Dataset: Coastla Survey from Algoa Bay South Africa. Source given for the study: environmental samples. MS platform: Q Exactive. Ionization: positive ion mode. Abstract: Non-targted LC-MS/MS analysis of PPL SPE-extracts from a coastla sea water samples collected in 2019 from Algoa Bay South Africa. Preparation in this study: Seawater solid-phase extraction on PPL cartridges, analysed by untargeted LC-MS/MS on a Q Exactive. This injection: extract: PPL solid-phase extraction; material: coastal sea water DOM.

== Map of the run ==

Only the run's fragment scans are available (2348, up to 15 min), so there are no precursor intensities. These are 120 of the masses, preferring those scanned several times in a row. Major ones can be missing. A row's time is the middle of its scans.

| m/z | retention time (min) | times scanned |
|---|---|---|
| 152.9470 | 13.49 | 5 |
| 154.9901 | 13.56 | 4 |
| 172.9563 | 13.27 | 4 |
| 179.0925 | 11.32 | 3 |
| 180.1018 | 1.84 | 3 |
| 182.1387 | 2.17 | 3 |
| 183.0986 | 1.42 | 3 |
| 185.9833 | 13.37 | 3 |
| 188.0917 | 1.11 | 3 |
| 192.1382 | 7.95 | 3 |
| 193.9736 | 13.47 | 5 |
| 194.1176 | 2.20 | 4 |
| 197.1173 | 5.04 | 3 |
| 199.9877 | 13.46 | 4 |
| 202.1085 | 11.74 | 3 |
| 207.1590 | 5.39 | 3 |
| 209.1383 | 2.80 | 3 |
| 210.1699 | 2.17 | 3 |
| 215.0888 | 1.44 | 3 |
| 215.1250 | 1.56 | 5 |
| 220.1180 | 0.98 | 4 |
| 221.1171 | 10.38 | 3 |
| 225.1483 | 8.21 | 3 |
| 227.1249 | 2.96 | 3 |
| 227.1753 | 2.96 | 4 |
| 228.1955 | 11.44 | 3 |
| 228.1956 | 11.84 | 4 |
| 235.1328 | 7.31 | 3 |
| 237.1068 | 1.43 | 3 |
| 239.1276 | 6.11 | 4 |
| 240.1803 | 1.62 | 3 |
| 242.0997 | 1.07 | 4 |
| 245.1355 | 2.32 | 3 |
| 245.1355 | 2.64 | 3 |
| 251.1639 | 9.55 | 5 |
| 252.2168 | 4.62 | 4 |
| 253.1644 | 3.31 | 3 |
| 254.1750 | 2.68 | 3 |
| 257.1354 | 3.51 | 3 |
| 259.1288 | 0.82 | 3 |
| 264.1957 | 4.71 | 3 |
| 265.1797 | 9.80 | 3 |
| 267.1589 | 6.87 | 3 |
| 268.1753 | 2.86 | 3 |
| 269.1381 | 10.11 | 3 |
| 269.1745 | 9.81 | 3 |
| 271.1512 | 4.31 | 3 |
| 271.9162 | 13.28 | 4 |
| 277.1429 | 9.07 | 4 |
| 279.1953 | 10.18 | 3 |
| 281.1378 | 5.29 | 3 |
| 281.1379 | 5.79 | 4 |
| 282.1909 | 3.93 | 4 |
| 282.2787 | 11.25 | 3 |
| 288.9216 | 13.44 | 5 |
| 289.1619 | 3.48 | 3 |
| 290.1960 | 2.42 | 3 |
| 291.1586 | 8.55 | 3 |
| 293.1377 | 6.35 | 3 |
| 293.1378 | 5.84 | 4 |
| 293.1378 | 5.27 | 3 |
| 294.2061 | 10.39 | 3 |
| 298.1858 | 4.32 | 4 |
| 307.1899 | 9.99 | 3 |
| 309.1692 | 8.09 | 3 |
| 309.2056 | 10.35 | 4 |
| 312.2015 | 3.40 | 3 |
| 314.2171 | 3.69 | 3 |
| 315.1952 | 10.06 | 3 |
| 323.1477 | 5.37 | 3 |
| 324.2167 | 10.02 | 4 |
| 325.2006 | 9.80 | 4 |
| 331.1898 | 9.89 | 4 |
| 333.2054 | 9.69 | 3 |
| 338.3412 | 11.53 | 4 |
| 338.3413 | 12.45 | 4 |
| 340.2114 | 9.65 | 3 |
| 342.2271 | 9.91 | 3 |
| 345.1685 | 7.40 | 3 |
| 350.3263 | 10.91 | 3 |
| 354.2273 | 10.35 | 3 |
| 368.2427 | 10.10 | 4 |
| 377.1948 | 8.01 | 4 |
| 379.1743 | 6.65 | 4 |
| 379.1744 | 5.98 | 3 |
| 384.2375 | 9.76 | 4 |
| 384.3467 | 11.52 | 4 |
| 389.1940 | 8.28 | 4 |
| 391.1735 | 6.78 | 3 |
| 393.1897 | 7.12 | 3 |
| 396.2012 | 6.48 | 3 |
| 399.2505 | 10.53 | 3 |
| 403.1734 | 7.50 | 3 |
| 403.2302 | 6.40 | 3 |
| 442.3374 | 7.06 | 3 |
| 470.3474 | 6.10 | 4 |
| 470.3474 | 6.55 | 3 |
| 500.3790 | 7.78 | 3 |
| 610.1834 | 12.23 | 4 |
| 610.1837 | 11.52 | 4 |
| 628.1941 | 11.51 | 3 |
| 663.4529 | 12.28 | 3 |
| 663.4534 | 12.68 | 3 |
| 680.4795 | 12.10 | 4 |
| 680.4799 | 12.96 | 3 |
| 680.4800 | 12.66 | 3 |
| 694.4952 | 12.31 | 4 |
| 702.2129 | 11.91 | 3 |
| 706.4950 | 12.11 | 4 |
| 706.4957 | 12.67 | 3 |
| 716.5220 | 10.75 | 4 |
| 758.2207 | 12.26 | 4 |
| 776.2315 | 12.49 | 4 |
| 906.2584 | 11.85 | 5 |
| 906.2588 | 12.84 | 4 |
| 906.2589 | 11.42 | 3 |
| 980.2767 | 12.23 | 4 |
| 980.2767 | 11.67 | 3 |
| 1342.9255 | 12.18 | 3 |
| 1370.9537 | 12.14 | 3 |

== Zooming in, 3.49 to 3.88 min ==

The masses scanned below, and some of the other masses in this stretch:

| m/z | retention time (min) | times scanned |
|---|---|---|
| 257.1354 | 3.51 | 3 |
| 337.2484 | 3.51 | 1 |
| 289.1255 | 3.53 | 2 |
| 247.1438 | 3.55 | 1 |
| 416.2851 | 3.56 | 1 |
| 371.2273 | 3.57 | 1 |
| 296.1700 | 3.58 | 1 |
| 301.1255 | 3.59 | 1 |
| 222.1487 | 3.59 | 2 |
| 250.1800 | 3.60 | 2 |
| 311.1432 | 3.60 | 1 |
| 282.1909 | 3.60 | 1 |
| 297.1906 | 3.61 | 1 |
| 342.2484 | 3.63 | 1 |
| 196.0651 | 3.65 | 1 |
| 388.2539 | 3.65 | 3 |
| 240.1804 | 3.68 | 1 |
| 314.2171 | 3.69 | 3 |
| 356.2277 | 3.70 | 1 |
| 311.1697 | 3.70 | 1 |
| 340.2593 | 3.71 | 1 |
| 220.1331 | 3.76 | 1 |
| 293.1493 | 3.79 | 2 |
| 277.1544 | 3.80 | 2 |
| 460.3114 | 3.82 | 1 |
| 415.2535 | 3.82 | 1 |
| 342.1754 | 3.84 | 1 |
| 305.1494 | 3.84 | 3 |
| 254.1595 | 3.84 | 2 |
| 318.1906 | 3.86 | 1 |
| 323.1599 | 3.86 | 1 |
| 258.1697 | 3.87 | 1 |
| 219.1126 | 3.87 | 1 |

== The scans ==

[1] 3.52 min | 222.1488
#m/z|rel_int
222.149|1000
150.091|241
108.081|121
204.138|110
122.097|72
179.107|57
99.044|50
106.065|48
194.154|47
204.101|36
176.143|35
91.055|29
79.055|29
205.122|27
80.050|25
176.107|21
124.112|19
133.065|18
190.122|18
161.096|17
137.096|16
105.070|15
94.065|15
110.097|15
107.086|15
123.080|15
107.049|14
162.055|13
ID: Ion formula C13H20NO2+; adduct and structure open. Confidence 1.00.
Peaks: 79.055 C6H7+ | 80.050 C5H6N+ | 91.055 C7H7+ | 94.065 C6H8N+ | 99.044 C5H7O2+ | 105.070 C8H9+ | 106.065 C7H8N+ | 107.049 C7H7O+ | 107.086 C8H11+ | 108.081 C7H10N+ | 110.097 C7H12N+ | 122.097 C8H12N+ | 123.080 C8H11O+ | 124.112 C8H14N+ | 133.065 C9H9O+ | 137.096 C9H13O+ | 150.091 C9H12NO+ | 161.096 C11H13O+ | 176.107 C11H14NO+ | 176.143 C12H18N+ | 179.107 C11H15O2+ | 190.122 C12H16NO+ | 194.154 C12H20NO+ | 204.138 C13H18NO+ | 205.122 C13H17O2+ | 222.149 C13H20NO2+ (precursor)

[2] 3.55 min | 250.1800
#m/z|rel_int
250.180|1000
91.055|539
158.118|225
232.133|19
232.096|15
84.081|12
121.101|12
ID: C15H24NO2+; most likely C15H24NO2 as [M]+. No structure assigned. Confidence 0.90.
Peaks: 91.055 C7H7+ | 158.118 C8H16NO2+ | 250.180 C15H24NO2+ (precursor)
Chance of each structure: C[N+](C)(CCCCCC(=O)O)Cc1ccccc1 as [M]+ (in silico): 0.21 | 8-(benzylamino)octanoic acid, O=C(O)CCCCCCCNCc1ccccc1 as [M+H]+: 0.03 | not listed: 0.76

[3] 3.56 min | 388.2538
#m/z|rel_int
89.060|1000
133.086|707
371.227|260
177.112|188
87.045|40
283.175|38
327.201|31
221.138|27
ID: Best structure, with high confidence: Octaethylene glycol, OCCOCCOCCOCCOCCOCCOCCOCCO (C16H34O9, [M+NH4]+). Confidence 0.91. Class: Organooxygen compounds.
Peaks: 89.060 C4H9O2+ (*CCOCCO) | 177.112 C8H17O4+ (*CCOCCOCCOCCO) | 371.227 C16H35O9+
Chance of each structure for C16H34O9 [M+NH4]+: Octaethylene glycol, OCCOCCOCCOCCOCCOCCOCCOCCO: 0.91 | not listed: 0.09

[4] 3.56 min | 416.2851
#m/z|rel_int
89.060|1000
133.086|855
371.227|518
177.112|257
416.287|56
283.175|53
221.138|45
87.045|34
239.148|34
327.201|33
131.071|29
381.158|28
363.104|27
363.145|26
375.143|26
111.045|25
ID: C18H42NO9+; most likely C18H38O9 as [M+NH4]+. No structure assigned. Confidence 0.84. Class: Organooxygen compounds.
Peaks: 89.060 C4H9O2+ | 177.112 C8H17O4+ | 283.175 C12H27O7+ | 371.227 C16H35O9+ | 416.287 C18H42NO9+ (precursor)
Chance of each structure for C18H38O9 [M+NH4]+: 3,6,9,12,15,18,21,24-octaoxahexacosan-1-ol, CCOCCOCCOCCOCCOCCOCCOCCOCCO: 0.41 | not listed: 0.59

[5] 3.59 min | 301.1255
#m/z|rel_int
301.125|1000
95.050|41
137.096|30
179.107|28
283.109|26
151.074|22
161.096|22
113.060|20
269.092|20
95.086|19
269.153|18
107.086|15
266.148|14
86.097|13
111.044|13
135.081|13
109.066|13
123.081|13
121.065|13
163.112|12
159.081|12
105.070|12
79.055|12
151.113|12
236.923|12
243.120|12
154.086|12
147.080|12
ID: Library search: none. No formula scored well. Small ions: 163.112 C11H15O+, 151.113 C10H15O+, 137.096 C9H13O+, 135.081 C9H11O+, 123.081 C8H11O+, 113.060 C6H9O2+, 111.044 C6H7O2+, 109.066 C7H9O+, 107.086 C8H11+, 105.070 C8H9+, 95.086 C7H11+, 95.050 C6H7O+, 86.097 C5H12N+, 79.055 C6H7+. Possible markers: 86.097 (leucine or isoleucine immonium).

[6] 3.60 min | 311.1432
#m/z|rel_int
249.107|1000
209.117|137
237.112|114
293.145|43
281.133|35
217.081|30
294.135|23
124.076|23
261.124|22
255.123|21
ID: C10H20N6NaO4+; most likely C10H20N6O4 as [M+Na]+. No structure assigned. Confidence 0.75. Class: Organooxygen compounds. Another ion of the same compound would help confirm this.
Peaks: 249.107 C8H14N6NaO2+

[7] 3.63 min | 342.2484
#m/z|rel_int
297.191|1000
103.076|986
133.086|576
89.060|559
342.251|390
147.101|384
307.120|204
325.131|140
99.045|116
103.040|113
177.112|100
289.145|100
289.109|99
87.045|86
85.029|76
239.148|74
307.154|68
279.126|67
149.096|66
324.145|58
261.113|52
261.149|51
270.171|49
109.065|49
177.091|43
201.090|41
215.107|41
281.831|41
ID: Probably not a sample metabolite as such: magnesium adduct ion, MgC17H36NO4+. Confidence 0.56.

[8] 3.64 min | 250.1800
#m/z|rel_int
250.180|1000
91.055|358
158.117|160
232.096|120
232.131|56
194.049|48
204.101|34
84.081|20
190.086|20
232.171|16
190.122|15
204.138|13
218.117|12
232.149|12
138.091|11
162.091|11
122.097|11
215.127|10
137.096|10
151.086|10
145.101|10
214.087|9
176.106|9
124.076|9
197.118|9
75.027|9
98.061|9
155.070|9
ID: Ion formula C15H24NO2+; adduct and structure open. A better scan would help confirm this. Confidence 0.96.
Peaks: 84.081 C5H10N+ | 91.055 C7H7+ | 158.117 C8H16NO2+ | 190.122 C12H16NO+ | 232.171 C15H22NO+ | 250.180 C15H24NO2+ (precursor)

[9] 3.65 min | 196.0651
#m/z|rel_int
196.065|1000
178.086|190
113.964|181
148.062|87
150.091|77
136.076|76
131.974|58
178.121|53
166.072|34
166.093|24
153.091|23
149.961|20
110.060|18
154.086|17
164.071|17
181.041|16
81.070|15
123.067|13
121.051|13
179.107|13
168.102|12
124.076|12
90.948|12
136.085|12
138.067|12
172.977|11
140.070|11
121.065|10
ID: C7H10N5S+; most likely C7H9N5S as [M+H]+. No structure assigned.

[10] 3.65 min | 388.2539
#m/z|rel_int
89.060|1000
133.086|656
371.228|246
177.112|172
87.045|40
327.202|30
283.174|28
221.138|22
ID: Best structure, with high confidence: Octaethylene glycol, OCCOCCOCCOCCOCCOCCOCCOCCO (C16H34O9, [M+NH4]+). Confidence 0.91. Class: Organooxygen compounds.
Peaks: 87.045 C4H7O2+ | 89.060 C4H9O2+ (*CCOCCO) | 177.112 C8H17O4+ (*CCOCCOCCOCCO) | 371.228 C16H35O9+
Chance of each structure for C16H34O9 [M+NH4]+: Octaethylene glycol, OCCOCCOCCOCCOCCOCCOCCOCCO: 0.91 | not listed: 0.09

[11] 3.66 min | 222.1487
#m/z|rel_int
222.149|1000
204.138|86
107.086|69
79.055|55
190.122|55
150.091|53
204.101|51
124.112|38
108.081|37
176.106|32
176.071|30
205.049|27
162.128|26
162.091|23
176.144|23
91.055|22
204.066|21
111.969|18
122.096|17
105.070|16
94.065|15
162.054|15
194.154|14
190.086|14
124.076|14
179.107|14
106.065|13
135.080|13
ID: Ion formula C13H20NO2+; adduct and structure open. A better scan would help confirm this. Confidence 0.96.
Peaks: 79.055 C6H7+ | 91.055 C7H7+ | 94.065 C6H8N+ | 105.070 C8H9+ | 106.065 C7H8N+ | 107.086 C8H11+ | 108.081 C7H10N+ | 122.096 C8H12N+ | 124.076 C7H10NO+ | 124.112 C8H14N+ | 135.080 C9H11O+ | 150.091 C9H12NO+ | 162.128 C11H16N+ | 176.144 C12H18N+ | 179.107 C11H15O2+ | 190.122 C12H16NO+ | 194.154 C12H20NO+ | 204.138 C13H18NO+ | 222.149 C13H20NO2+ (precursor)

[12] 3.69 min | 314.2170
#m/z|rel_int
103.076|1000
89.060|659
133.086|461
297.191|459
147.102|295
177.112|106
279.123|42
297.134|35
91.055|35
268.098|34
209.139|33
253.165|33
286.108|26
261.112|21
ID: Likely hexaethylene glycol monomethyl ether, COCCOCCOCCOCCOCCOCCO (C13H28O7, [M+NH4]+). Confidence 0.80. Class: Organooxygen compounds.
Peaks: 89.060 C4H9O2+ | 103.076 C5H11O2+ (*CCOCCOC) | 147.102 C7H15O3+ (*CCOCCOCCOC) | 297.191 C13H29O7+
Chance of each structure for C13H28O7 [M+NH4]+: hexaethylene glycol monomethyl ether, COCCOCCOCCOCCOCCOCCO: 0.80 | not listed: 0.20

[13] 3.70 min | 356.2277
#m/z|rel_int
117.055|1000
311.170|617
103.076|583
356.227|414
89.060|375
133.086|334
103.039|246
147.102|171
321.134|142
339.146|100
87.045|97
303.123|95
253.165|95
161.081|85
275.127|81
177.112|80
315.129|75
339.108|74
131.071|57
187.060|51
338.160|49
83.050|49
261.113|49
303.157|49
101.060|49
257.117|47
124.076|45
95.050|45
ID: C15H34NO8+; most likely C15H30O8 as [M+NH4]+. No structure assigned. Confidence 0.81.
Peaks: 83.050 C5H7O+ | 87.045 C4H7O2+ | 89.060 C4H9O2+ | 95.050 C6H7O+ | 101.060 C5H9O2+ | 103.039 C4H7O3+ | 103.076 C5H11O2+ | 117.055 C5H9O3+ | 131.071 C6H11O3+ | 147.102 C7H15O3+ | 161.081 C7H13O4+ | 177.112 C8H17O4+ | 187.060 C8H11O5+ | 253.165 C11H25O6+ | 311.170 C13H27O8+ | 356.227 C15H34NO8+ (precursor)
Chance of each structure for C15H30O8 [M+NH4]+: COCCOCCOCCOCCOCCOCCC(=O)OC: 0.29 | not listed: 0.71

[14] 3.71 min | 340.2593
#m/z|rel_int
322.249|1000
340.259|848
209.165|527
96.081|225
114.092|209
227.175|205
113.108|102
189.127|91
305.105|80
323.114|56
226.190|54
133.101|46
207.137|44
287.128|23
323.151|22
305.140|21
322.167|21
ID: Tentatively O=C1CCCCCNC(=O)CCCCCNC(=O)CCCCCN1 (C18H33N3O3, [M+H]+). Confidence 0.68. Class: Lactams.
Peaks: 96.081 C6H10N+ | 113.108 C6H13N2+ | 114.092 C6H12NO+ | 209.165 C12H21N2O+ | 227.175 C12H23N2O2+ | 322.249 C18H32N3O2+ | 340.259 C18H34N3O3+ (precursor)
Chance of each structure: O=C1CCCCCNC(=O)CCCCCNC(=O)CCCCCN1 as [M+H]+: 0.68 | 6-[6-(6-aminohexanoylamino)hexanoylamino]hexanoic acid, NCCCCCC(=O)NCCCCCC(=O)NCCCCCC(=O)O as [M+H-H2O]+: 0.03 | not listed: 0.29

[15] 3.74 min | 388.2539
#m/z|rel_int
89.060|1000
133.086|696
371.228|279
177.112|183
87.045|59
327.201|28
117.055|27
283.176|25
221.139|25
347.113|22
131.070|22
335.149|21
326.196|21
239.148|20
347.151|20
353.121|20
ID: Likely Octaethylene glycol, OCCOCCOCCOCCOCCOCCOCCOCCO (C16H34O9, [M+NH4]+). Confidence 0.90. Class: Organooxygen compounds.
Peaks: 87.045 C4H7O2+ | 89.060 C4H9O2+ (*CCOCCO) | 177.112 C8H17O4+ (*CCOCCOCCOCCO) | 371.228 C16H35O9+
Chance of each structure for C16H34O9 [M+NH4]+: Octaethylene glycol, OCCOCCOCCOCCOCCOCCOCCOCCO: 0.90 | not listed: 0.10

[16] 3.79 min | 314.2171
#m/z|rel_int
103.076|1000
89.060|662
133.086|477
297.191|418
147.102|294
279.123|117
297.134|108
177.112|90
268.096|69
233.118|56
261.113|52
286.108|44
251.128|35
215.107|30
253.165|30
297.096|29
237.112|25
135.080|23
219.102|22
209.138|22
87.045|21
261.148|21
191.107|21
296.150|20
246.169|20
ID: C13H32NO7+; most likely C13H28O7 as [M+NH4]+. No structure assigned. Confidence 0.98.
Peaks: 89.060 C4H9O2+ | 103.076 C5H11O2+ | 147.102 C7H15O3+ | 297.191 C13H29O7+
Chance of each structure for C13H28O7 [M+NH4]+: hexaethylene glycol monomethyl ether, COCCOCCOCCOCCOCCOCCO: 0.46 | not listed: 0.54

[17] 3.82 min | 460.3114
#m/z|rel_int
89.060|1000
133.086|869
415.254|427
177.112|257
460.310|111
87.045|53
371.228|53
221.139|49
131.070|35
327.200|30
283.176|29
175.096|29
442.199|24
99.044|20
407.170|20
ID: Tentatively PEG-10EO, CCOCCOCCOCCOCCOCCOCCOCCOCCOCCO (C20H42O10, [M+NH4]+). Confidence 0.55. Class: Organooxygen compounds.
Peaks: 87.045 C4H7O2+ | 89.060 C4H9O2+ | 177.112 C8H17O4+ | 221.139 C10H21O5+ | 371.228 C16H35O9+ | 415.254 C18H39O10+ | 460.310 C20H46NO10+ (precursor)
Chance of each structure for C20H42O10 [M+NH4]+: PEG-10EO, CCOCCOCCOCCOCCOCCOCCOCCOCCOCCO: 0.55 | not listed: 0.45

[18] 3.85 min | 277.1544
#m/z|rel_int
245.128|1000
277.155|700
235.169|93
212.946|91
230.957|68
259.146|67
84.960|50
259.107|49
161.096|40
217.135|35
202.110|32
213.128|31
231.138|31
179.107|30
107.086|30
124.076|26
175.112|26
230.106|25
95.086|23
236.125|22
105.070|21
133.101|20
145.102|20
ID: Tentative composition C15H21N2O3+. Confidence 0.74.
Peaks: 245.128 C14H17N2O2+ | 277.155 C15H21N2O3+ (precursor)
Chance of each structure for C15H20N2O3 [M+H]+: COC12ONC(c3ccccc3O)C1N1CCC2CC1: 0.17 | not listed: 0.83

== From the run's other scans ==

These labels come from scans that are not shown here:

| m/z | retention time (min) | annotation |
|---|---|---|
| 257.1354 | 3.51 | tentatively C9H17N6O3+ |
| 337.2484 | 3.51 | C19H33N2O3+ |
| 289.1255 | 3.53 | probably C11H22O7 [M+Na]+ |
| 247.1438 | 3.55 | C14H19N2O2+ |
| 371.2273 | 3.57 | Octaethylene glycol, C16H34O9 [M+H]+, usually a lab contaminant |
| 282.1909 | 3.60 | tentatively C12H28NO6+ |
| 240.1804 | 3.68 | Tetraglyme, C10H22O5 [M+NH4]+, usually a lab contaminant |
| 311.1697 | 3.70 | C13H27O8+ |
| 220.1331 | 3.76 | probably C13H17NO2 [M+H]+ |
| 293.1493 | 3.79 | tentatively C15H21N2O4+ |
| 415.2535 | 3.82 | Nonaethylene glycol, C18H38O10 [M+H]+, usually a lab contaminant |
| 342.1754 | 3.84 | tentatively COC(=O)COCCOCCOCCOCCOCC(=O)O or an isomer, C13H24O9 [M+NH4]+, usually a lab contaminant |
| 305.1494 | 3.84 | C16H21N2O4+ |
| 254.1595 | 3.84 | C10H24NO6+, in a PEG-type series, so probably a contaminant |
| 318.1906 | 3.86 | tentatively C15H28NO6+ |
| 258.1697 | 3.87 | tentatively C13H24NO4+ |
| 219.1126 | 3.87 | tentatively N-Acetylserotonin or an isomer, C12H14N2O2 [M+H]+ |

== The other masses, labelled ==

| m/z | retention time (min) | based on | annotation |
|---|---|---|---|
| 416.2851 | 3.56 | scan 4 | probably C18H38O9 [M+NH4]+, in a PEG-type series, so probably a contaminant |
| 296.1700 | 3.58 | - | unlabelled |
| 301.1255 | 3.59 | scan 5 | unlabelled |
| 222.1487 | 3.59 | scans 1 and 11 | C13H20NO2+ |
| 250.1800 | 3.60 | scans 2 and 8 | probably C15H24NO2 [M]+ |
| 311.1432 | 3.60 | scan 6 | probably C10H20N6O4 [M+Na]+ |
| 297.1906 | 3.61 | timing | probably [M+H]+ of the molecule that gives 314.2171 (likely hexaethylene glycol monomethyl ether), usually a lab contaminant |
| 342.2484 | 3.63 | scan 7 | probably a magnesium adduct ion |
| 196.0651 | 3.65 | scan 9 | probably C7H9N5S [M+H]+ |
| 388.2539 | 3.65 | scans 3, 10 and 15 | Octaethylene glycol, C16H34O9 [M+NH4]+, usually a lab contaminant |
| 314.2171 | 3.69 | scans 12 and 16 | likely hexaethylene glycol monomethyl ether, C13H28O7 [M+NH4]+, usually a lab contaminant |
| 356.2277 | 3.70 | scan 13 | probably C15H30O8 [M+NH4]+ |
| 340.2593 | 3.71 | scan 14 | tentatively O=C1CCCCCNC(=O)CCCCCNC(=O)CCCCCN1, C18H33N3O3 [M+H]+, usually a lab contaminant |
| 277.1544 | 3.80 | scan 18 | tentatively C15H21N2O3+ |
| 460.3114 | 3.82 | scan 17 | tentatively PEG-10EO, C20H42O10 [M+NH4]+, usually a lab contaminant |
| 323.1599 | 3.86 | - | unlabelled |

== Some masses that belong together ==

- At 3.69 min, 2 masses probably come from one molecule, likely hexaethylene glycol monomethyl ether (C13H28O7), usually a lab contaminant: 314.2171 [M+NH4]+ and 297.1906 [M+H]+.